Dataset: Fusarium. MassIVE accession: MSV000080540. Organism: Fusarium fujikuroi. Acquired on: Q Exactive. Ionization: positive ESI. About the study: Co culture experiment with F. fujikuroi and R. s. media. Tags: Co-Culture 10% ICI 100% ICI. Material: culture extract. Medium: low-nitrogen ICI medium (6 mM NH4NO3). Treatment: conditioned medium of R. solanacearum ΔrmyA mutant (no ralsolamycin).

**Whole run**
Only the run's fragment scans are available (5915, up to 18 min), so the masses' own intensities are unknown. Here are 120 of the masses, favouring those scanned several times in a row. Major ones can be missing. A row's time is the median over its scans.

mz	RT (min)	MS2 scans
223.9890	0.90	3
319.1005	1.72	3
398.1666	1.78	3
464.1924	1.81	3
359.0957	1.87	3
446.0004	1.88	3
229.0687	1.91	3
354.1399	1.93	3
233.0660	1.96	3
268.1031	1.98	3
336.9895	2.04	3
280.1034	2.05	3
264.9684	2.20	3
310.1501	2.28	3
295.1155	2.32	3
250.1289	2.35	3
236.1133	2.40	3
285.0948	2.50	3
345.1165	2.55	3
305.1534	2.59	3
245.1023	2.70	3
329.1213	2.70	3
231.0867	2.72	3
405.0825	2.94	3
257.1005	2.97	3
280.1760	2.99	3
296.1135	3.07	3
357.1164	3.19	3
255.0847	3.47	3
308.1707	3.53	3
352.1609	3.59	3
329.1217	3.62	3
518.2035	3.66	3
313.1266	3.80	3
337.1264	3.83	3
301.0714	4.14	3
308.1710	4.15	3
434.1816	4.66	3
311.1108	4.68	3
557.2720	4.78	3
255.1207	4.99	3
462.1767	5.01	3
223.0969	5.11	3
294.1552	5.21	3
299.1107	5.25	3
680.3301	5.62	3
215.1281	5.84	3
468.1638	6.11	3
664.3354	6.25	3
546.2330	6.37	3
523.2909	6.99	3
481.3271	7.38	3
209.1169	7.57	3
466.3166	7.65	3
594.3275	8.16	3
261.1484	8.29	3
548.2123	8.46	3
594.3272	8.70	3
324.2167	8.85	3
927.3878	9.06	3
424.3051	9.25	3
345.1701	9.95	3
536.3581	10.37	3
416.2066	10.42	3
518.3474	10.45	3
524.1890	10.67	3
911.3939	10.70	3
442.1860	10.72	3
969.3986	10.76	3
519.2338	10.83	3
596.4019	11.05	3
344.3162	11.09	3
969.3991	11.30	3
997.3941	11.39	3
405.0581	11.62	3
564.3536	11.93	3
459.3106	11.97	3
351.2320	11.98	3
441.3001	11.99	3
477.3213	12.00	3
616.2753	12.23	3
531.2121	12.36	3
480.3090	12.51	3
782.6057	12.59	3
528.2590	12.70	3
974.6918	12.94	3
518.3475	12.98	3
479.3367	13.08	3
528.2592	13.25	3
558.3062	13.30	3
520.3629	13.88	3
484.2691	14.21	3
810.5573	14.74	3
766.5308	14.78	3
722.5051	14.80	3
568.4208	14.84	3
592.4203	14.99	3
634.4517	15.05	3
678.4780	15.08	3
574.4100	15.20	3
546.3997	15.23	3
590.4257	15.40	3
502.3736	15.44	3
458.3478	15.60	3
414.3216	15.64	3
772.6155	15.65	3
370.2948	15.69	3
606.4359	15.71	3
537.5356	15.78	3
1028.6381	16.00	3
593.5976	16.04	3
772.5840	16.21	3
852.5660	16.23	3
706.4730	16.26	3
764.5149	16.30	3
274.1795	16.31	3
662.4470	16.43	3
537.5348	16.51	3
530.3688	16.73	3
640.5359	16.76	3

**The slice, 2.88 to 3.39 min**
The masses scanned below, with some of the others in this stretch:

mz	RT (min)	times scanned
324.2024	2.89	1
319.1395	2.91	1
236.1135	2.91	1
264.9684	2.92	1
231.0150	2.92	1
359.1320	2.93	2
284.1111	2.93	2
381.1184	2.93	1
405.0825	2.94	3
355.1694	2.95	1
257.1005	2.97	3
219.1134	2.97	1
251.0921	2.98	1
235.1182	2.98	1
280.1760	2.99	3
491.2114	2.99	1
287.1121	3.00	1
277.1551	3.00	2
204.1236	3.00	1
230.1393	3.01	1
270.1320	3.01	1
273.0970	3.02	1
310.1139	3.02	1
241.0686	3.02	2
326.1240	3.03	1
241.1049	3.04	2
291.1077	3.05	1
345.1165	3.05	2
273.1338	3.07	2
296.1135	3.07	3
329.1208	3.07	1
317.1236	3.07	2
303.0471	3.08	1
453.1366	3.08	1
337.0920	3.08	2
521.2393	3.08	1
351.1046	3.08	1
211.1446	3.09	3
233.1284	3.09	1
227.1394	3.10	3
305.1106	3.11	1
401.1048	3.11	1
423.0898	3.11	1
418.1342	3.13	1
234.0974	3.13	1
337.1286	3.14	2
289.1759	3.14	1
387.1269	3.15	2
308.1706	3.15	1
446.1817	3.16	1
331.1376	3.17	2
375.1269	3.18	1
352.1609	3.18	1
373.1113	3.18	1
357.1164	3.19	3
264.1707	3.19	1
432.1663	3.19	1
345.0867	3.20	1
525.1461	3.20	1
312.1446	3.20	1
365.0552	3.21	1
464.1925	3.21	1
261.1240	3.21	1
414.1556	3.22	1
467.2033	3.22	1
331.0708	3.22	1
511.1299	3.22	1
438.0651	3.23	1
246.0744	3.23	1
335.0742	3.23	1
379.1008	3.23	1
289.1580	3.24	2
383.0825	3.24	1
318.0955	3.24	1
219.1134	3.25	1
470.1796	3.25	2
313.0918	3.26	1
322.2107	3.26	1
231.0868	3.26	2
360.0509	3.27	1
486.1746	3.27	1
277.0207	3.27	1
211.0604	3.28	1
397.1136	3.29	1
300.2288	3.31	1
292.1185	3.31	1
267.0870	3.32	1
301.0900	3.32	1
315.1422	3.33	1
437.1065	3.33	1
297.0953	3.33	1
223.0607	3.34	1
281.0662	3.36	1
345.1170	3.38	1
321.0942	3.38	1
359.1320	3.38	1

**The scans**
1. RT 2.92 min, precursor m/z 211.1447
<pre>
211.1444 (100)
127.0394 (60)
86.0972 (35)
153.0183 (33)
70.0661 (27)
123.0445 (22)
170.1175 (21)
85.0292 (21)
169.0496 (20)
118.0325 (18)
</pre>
Ion formula probably C11H19N2O2+. This scan alone may not settle the call.

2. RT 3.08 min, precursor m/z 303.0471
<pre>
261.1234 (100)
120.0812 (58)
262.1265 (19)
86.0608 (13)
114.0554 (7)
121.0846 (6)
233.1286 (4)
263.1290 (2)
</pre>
Low-mass fragments fit 114.0554 C5H8NO2+, 86.0608 C4H8NO+.

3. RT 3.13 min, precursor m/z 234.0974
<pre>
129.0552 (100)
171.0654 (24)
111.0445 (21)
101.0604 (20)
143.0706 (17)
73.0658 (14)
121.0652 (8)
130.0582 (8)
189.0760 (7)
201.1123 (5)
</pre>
C9H16NO6+; most likely C9H12O6 as [M+NH4]+. No structure assigned. (p = 0.90).
Peaks:
  73.0658 C4H9O+
  101.0604 C5H9O2+
  111.0445 C6H7O2+
  121.0652 C8H9O+
  129.0552 C6H9O3+
  143.0706 C7H11O3+ loss of C2H5NO3
  171.0654 C8H11O4+ loss of CH5NO2
  189.0760 C8H13O5+ loss of CH3NO

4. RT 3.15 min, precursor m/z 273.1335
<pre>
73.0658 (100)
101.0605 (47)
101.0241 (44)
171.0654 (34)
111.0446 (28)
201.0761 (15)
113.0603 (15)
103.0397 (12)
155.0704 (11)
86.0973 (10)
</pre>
Low-mass fragments fit 113.0603 C6H9O2+, 111.0446 C6H7O2+, 103.0397 C4H7O3+, 101.0605 C5H9O2+, 101.0241 C4H5O3+, 86.0973 C5H12N+.

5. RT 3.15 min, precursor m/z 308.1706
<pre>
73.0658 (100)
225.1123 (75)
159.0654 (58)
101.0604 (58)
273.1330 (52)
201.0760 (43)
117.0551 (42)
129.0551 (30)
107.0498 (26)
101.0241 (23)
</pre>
C13H26NO7+; most likely C13H22O7 as [M+NH4]+. No structure assigned. (p = 0.77).
Peaks:
  73.0658 C4H9O+
  101.0241 C4H5O3+
  101.0604 C5H9O2+
  107.0498 C7H7O+
  117.0551 C5H9O3+
  129.0551 C6H9O3+
  159.0654 C7H11O4+
  225.1123 C12H17O4+

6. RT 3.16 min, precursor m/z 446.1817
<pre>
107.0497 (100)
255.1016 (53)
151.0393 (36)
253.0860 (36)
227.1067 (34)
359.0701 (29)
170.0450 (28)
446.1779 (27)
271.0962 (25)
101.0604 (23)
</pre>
Low-mass fragments fit 107.0497 C7H7O+, 101.0604 C5H9O2+. Tentative formulas, best first: C23H28NO8+, score 0.27.

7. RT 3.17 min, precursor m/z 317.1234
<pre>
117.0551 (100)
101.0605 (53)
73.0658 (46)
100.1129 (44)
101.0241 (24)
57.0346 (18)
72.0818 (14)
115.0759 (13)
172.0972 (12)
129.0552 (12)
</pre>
Low-mass fragments fit 129.0552 C6H9O3+, 117.0551 C5H9O3+, 115.0759 C6H11O2+, 101.0605 C5H9O2+, 101.0241 C4H5O3+, 100.1129 C6H14N+.

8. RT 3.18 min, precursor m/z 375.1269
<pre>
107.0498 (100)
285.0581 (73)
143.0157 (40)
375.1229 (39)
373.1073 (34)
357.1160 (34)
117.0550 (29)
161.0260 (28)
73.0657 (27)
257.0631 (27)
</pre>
Low-mass fragments fit 117.0550 C5H9O3+, 107.0498 C7H7O+, 73.0657 C4H9O+.

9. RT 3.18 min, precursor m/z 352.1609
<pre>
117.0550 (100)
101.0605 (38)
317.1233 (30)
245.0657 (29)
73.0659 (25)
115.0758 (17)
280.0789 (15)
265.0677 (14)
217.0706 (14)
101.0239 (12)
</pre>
Low-mass fragments fit 117.0550 C5H9O3+, 115.0758 C6H11O2+, 101.0605 C5H9O2+, 101.0239 C4H5O3+. Tentative formulas, best first: C14H26NO9+, score 0.29.

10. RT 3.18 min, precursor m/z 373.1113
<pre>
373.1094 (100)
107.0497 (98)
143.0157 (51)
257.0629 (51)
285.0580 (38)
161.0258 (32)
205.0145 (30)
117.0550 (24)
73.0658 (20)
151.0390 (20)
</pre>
Low-mass fragments fit 117.0550 C5H9O3+, 107.0497 C7H7O+.

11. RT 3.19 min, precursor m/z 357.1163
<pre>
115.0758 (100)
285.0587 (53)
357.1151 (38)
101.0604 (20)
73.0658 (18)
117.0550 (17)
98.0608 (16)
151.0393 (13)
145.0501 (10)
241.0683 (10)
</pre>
Low-mass fragments fit 117.0550 C5H9O3+, 115.0758 C6H11O2+, 101.0604 C5H9O2+, 98.0608 C5H8NO+, 73.0658 C4H9O+.

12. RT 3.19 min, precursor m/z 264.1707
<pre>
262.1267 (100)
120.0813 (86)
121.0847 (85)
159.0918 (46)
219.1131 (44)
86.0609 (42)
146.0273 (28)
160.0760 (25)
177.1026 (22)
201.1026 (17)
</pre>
Losses from the precursor: C2H7N to 219.1131. Low-mass fragments fit 159.0918 C10H11N2+, 120.0813 C8H10N+, 86.0609 C4H8NO+.

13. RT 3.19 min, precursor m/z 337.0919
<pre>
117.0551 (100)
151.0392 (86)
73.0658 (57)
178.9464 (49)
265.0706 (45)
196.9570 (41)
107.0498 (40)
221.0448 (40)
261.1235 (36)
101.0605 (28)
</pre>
Ion formula probably C16H17O8+. (p = 0.58).
Peaks:
  73.0658 C4H9O+
  101.0605 C5H9O2+
  107.0498 C7H7O+
  117.0551 C5H9O3+
  151.0392 C8H7O3+
  221.0448 C11H9O5+
  265.0706 C13H13O6+ loss of C3H4O2

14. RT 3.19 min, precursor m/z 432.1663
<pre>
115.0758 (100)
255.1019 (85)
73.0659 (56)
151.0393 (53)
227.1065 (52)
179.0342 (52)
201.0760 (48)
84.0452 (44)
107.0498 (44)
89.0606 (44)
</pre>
Low-mass fragments fit 115.0758 C6H11O2+, 107.0498 C7H7O+, 89.0606 C4H9O2+, 84.0452 C4H6NO+.

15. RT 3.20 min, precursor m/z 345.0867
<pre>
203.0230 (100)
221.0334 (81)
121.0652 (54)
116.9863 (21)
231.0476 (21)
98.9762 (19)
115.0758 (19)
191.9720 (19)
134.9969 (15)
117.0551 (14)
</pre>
Likely metal adduct ion. (p = 0.52)

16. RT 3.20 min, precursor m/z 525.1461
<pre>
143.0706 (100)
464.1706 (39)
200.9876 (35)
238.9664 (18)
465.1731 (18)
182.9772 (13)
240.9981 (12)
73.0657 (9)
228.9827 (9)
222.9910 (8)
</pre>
Low-mass fragments fit 143.0706 C7H11O3+, 73.0657 C4H9O+.

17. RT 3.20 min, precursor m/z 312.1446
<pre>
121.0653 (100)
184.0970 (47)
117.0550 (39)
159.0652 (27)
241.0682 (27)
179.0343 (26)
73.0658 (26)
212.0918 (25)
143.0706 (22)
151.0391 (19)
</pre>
Ion formula probably C15H22NO6+. (p = 0.65).
Peaks:
  73.0658 C4H9O+
  117.0550 C5H9O3+
  121.0653 C8H9O+
  143.0706 C7H11O3+
  151.0391 C8H7O3+
  159.0652 C7H11O4+
  179.0343 C9H7O4+
  184.0970 C9H14NO3+
  212.0918 C10H14NO4+

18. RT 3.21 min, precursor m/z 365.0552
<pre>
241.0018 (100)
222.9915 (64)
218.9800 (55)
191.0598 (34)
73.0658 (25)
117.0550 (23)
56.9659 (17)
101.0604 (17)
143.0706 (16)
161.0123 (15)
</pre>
Low-mass fragments fit 143.0706 C7H11O3+, 117.0550 C5H9O3+, 101.0604 C5H9O2+.

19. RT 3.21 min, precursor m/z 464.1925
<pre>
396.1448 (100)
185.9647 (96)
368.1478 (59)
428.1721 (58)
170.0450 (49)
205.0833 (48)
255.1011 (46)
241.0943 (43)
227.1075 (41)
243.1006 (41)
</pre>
Losses from the precursor: 2 H2O to 428.1721.

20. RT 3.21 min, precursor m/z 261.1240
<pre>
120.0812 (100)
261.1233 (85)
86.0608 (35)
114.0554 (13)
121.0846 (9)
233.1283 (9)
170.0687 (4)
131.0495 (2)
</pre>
C14H16N2O3, [M+H]+: cyclo(Phe-4-Hyp) or an isomer (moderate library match). O=C1NC(Cc2ccccc2)C(=O)N2CC(O)CC12 Could also be cyclo(-L-Phe-D-6-Hyp) (O=C1C(Cc2ccccc2)NC(=O)C2(O)CCCN12).
Peaks:
  114.0554 C5H8NO2+
  120.0812 C8H10N+
  131.0495 C9H7O+
  233.1283 C13H17N2O2+ loss of CO
  261.1233 C14H17N2O3+ precursor

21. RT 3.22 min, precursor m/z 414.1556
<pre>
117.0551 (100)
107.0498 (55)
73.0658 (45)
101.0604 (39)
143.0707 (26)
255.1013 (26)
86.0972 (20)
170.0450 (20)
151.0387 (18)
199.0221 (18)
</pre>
Low-mass fragments fit 143.0707 C7H11O3+, 117.0551 C5H9O3+, 107.0498 C7H7O+, 101.0604 C5H9O2+, 86.0972 C5H12N+.

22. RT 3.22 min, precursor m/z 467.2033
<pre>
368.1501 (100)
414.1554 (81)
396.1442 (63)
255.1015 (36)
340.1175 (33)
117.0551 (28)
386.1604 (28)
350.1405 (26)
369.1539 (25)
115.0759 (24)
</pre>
Low-mass fragments fit 117.0551 C5H9O3+, 115.0759 C6H11O2+.

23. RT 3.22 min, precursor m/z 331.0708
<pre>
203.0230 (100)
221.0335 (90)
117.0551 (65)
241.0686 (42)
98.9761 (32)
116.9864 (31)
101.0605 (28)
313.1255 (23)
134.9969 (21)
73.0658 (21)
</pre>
Low-mass fragments fit 117.0551 C5H9O3+, 101.0605 C5H9O2+.

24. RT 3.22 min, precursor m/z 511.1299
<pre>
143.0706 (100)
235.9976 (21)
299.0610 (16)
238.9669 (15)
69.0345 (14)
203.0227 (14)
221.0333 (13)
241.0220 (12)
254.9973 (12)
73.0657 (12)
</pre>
Low-mass fragments fit 143.0706 C7H11O3+, 73.0657 C4H9O+.

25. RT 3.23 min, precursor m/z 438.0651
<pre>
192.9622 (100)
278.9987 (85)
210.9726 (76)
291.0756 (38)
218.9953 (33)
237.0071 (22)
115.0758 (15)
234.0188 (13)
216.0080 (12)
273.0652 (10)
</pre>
Low-mass fragments fit 115.0758 C6H11O2+.

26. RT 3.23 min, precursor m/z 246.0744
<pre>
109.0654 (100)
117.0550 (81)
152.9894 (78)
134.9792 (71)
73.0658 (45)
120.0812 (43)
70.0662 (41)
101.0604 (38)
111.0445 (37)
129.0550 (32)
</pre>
Low-mass fragments fit 129.0550 C6H9O3+, 120.0812 C8H10N+, 117.0550 C5H9O3+, 111.0445 C6H7O2+, 109.0654 C7H9O+, 101.0604 C5H9O2+.

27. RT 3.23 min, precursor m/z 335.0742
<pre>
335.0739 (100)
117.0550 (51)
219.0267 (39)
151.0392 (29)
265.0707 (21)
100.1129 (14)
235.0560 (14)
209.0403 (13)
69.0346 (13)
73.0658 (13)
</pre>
Low-mass fragments fit 117.0550 C5H9O3+, 100.1129 C6H14N+.

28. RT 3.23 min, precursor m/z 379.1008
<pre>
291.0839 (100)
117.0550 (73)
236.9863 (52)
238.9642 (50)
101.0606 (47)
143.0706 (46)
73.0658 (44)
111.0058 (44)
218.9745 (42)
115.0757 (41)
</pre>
Low-mass fragments fit 143.0706 C7H11O3+, 117.0550 C5H9O3+, 115.0757 C6H11O2+, 101.0606 C5H9O2+.

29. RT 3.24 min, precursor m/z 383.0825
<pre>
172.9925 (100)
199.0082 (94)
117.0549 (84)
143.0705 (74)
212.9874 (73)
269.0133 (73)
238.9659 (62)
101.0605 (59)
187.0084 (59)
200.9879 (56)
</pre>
Low-mass fragments fit 117.0549 C5H9O3+, 101.0605 C5H9O2+.

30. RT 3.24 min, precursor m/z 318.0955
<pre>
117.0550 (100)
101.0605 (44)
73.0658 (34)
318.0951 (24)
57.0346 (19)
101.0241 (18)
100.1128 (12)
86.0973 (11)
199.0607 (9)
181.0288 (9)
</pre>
Low-mass fragments fit 117.0550 C5H9O3+, 101.0605 C5H9O2+, 101.0241 C4H5O3+, 100.1128 C6H14N+, 86.0973 C5H12N+.

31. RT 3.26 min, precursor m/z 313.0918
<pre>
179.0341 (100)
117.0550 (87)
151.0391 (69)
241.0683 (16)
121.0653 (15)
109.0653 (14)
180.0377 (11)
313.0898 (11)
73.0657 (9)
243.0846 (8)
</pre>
The ion is C14H17O8+. (p = 0.94).
Peaks:
  73.0657 C4H9O+
  109.0653 C7H9O+
  117.0550 C5H9O3+
  121.0653 C8H9O+
  151.0391 C8H7O3+
  179.0341 C9H7O4+
  313.0898 C14H17O8+ precursor

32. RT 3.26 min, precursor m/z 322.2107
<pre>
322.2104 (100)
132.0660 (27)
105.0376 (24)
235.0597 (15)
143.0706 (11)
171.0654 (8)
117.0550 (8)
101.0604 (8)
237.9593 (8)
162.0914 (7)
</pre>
Low-mass fragments fit 143.0706 C7H11O3+, 132.0660 C5H10NO3+, 117.0550 C5H9O3+, 101.0604 C5H9O2+.

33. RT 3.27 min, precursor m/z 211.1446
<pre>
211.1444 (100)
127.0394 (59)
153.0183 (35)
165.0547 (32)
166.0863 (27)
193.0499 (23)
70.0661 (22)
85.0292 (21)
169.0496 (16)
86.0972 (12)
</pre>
The ion is C11H19N2O2+. This scan alone may not settle the call.

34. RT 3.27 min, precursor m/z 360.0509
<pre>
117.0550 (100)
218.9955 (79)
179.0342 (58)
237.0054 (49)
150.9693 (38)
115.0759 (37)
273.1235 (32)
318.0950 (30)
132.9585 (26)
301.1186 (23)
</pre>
Low-mass fragments fit 117.0550 C5H9O3+, 115.0759 C6H11O2+.

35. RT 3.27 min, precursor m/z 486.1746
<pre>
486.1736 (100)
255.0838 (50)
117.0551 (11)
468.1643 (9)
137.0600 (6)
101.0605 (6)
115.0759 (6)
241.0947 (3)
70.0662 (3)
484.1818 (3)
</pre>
Low-mass fragments fit 117.0551 C5H9O3+, 115.0759 C6H11O2+, 101.0605 C5H9O2+.

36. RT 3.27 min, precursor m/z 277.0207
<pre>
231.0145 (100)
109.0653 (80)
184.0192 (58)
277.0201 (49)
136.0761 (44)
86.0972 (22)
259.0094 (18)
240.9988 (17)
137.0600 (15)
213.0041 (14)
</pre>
Not annotated.

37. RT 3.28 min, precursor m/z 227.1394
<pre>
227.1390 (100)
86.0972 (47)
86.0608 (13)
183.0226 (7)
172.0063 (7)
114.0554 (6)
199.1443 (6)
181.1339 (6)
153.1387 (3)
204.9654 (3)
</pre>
The ion is C11H19N2O3+. (p = 1.00). Likely class: Carboxylic acids and derivatives.
Peaks:
  86.0608 C4H8NO+
  86.0972 C5H12N+
  114.0554 C5H8NO2+
  153.1387 C9H17N2+ loss of C2H2O3
  181.1339 C10H17N2O+ loss of CH2O2
  199.1443 C10H19N2O2+ loss of CO
  227.1390 C11H19N2O3+ precursor

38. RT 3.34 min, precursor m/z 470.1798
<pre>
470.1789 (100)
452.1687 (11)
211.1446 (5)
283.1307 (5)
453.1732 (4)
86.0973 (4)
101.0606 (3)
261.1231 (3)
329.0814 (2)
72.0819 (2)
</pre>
Low-mass fragments fit 101.0606 C5H9O2+, 86.0973 C5H12N+.

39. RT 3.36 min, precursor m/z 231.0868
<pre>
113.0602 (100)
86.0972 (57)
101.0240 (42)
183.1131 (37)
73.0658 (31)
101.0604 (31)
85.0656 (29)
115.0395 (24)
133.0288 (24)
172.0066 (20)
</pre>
Low-mass fragments fit 115.0395 C5H7O3+, 113.0602 C6H9O2+, 101.0604 C5H9O2+, 101.0240 C4H5O3+, 85.0656 C5H9O+.

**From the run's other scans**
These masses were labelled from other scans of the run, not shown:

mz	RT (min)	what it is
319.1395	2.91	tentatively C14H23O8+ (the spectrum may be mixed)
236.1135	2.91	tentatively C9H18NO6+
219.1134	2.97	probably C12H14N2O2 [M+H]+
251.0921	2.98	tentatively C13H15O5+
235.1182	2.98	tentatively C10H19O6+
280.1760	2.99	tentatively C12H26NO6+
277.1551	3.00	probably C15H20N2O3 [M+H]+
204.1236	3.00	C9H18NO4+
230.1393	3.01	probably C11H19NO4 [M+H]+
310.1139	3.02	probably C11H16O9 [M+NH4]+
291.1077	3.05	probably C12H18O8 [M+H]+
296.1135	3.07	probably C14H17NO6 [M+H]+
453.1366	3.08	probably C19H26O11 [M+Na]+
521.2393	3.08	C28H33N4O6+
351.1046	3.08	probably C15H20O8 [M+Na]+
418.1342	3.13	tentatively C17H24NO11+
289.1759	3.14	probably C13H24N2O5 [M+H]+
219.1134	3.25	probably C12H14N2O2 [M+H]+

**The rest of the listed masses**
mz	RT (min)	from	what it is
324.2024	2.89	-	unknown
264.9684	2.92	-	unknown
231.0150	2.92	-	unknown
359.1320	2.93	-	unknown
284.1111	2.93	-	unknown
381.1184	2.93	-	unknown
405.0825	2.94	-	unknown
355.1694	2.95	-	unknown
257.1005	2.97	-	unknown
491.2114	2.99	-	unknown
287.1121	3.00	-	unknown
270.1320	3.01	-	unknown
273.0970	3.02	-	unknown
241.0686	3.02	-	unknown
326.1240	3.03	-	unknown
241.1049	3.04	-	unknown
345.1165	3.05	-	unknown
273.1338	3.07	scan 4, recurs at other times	unknown (perhaps background, or a peak's tail)
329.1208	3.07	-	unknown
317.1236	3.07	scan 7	unknown
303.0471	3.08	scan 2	unknown
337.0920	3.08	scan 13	tentatively C16H17O8+
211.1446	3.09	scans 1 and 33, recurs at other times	tentatively C11H19N2O2+ (perhaps background, or a peak's tail)
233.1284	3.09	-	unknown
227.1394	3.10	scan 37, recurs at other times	C11H19N2O3+ (perhaps background, or a peak's tail)
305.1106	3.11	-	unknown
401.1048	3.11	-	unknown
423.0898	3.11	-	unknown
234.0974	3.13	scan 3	probably C9H12O6 [M+NH4]+
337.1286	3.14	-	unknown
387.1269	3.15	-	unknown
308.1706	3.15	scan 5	probably C13H22O7 [M+NH4]+
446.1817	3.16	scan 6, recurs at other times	unknown (perhaps background, or a peak's tail)
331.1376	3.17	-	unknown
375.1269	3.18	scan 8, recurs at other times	unknown (perhaps background, or a peak's tail)
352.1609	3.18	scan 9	unknown
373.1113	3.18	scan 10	unknown
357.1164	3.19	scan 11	unknown
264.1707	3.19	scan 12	unknown
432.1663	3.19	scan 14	unknown
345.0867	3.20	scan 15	probably a metal adduct ion
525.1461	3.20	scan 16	unknown
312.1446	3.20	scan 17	tentatively C15H22NO6+
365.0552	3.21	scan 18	unknown
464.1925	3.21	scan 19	unknown
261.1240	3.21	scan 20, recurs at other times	tentatively cyclo(Phe-4-Hyp) or an isomer, C14H16N2O3 [M+H]+ (perhaps background, or a peak's tail)
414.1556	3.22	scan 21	unknown
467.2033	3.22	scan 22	unknown
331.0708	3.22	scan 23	unknown
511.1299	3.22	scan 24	unknown
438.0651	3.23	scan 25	unknown
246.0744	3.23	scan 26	unknown
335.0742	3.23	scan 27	unknown
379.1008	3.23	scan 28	unknown
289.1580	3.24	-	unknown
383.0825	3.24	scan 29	unknown
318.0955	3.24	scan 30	unknown
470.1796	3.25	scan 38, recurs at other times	unknown (perhaps background, or a peak's tail)
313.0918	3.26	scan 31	C14H17O8+
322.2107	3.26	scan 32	unknown
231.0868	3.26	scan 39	unknown
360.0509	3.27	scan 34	unknown
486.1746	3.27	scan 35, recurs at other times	unknown (perhaps background, or a peak's tail)
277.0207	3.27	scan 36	unknown
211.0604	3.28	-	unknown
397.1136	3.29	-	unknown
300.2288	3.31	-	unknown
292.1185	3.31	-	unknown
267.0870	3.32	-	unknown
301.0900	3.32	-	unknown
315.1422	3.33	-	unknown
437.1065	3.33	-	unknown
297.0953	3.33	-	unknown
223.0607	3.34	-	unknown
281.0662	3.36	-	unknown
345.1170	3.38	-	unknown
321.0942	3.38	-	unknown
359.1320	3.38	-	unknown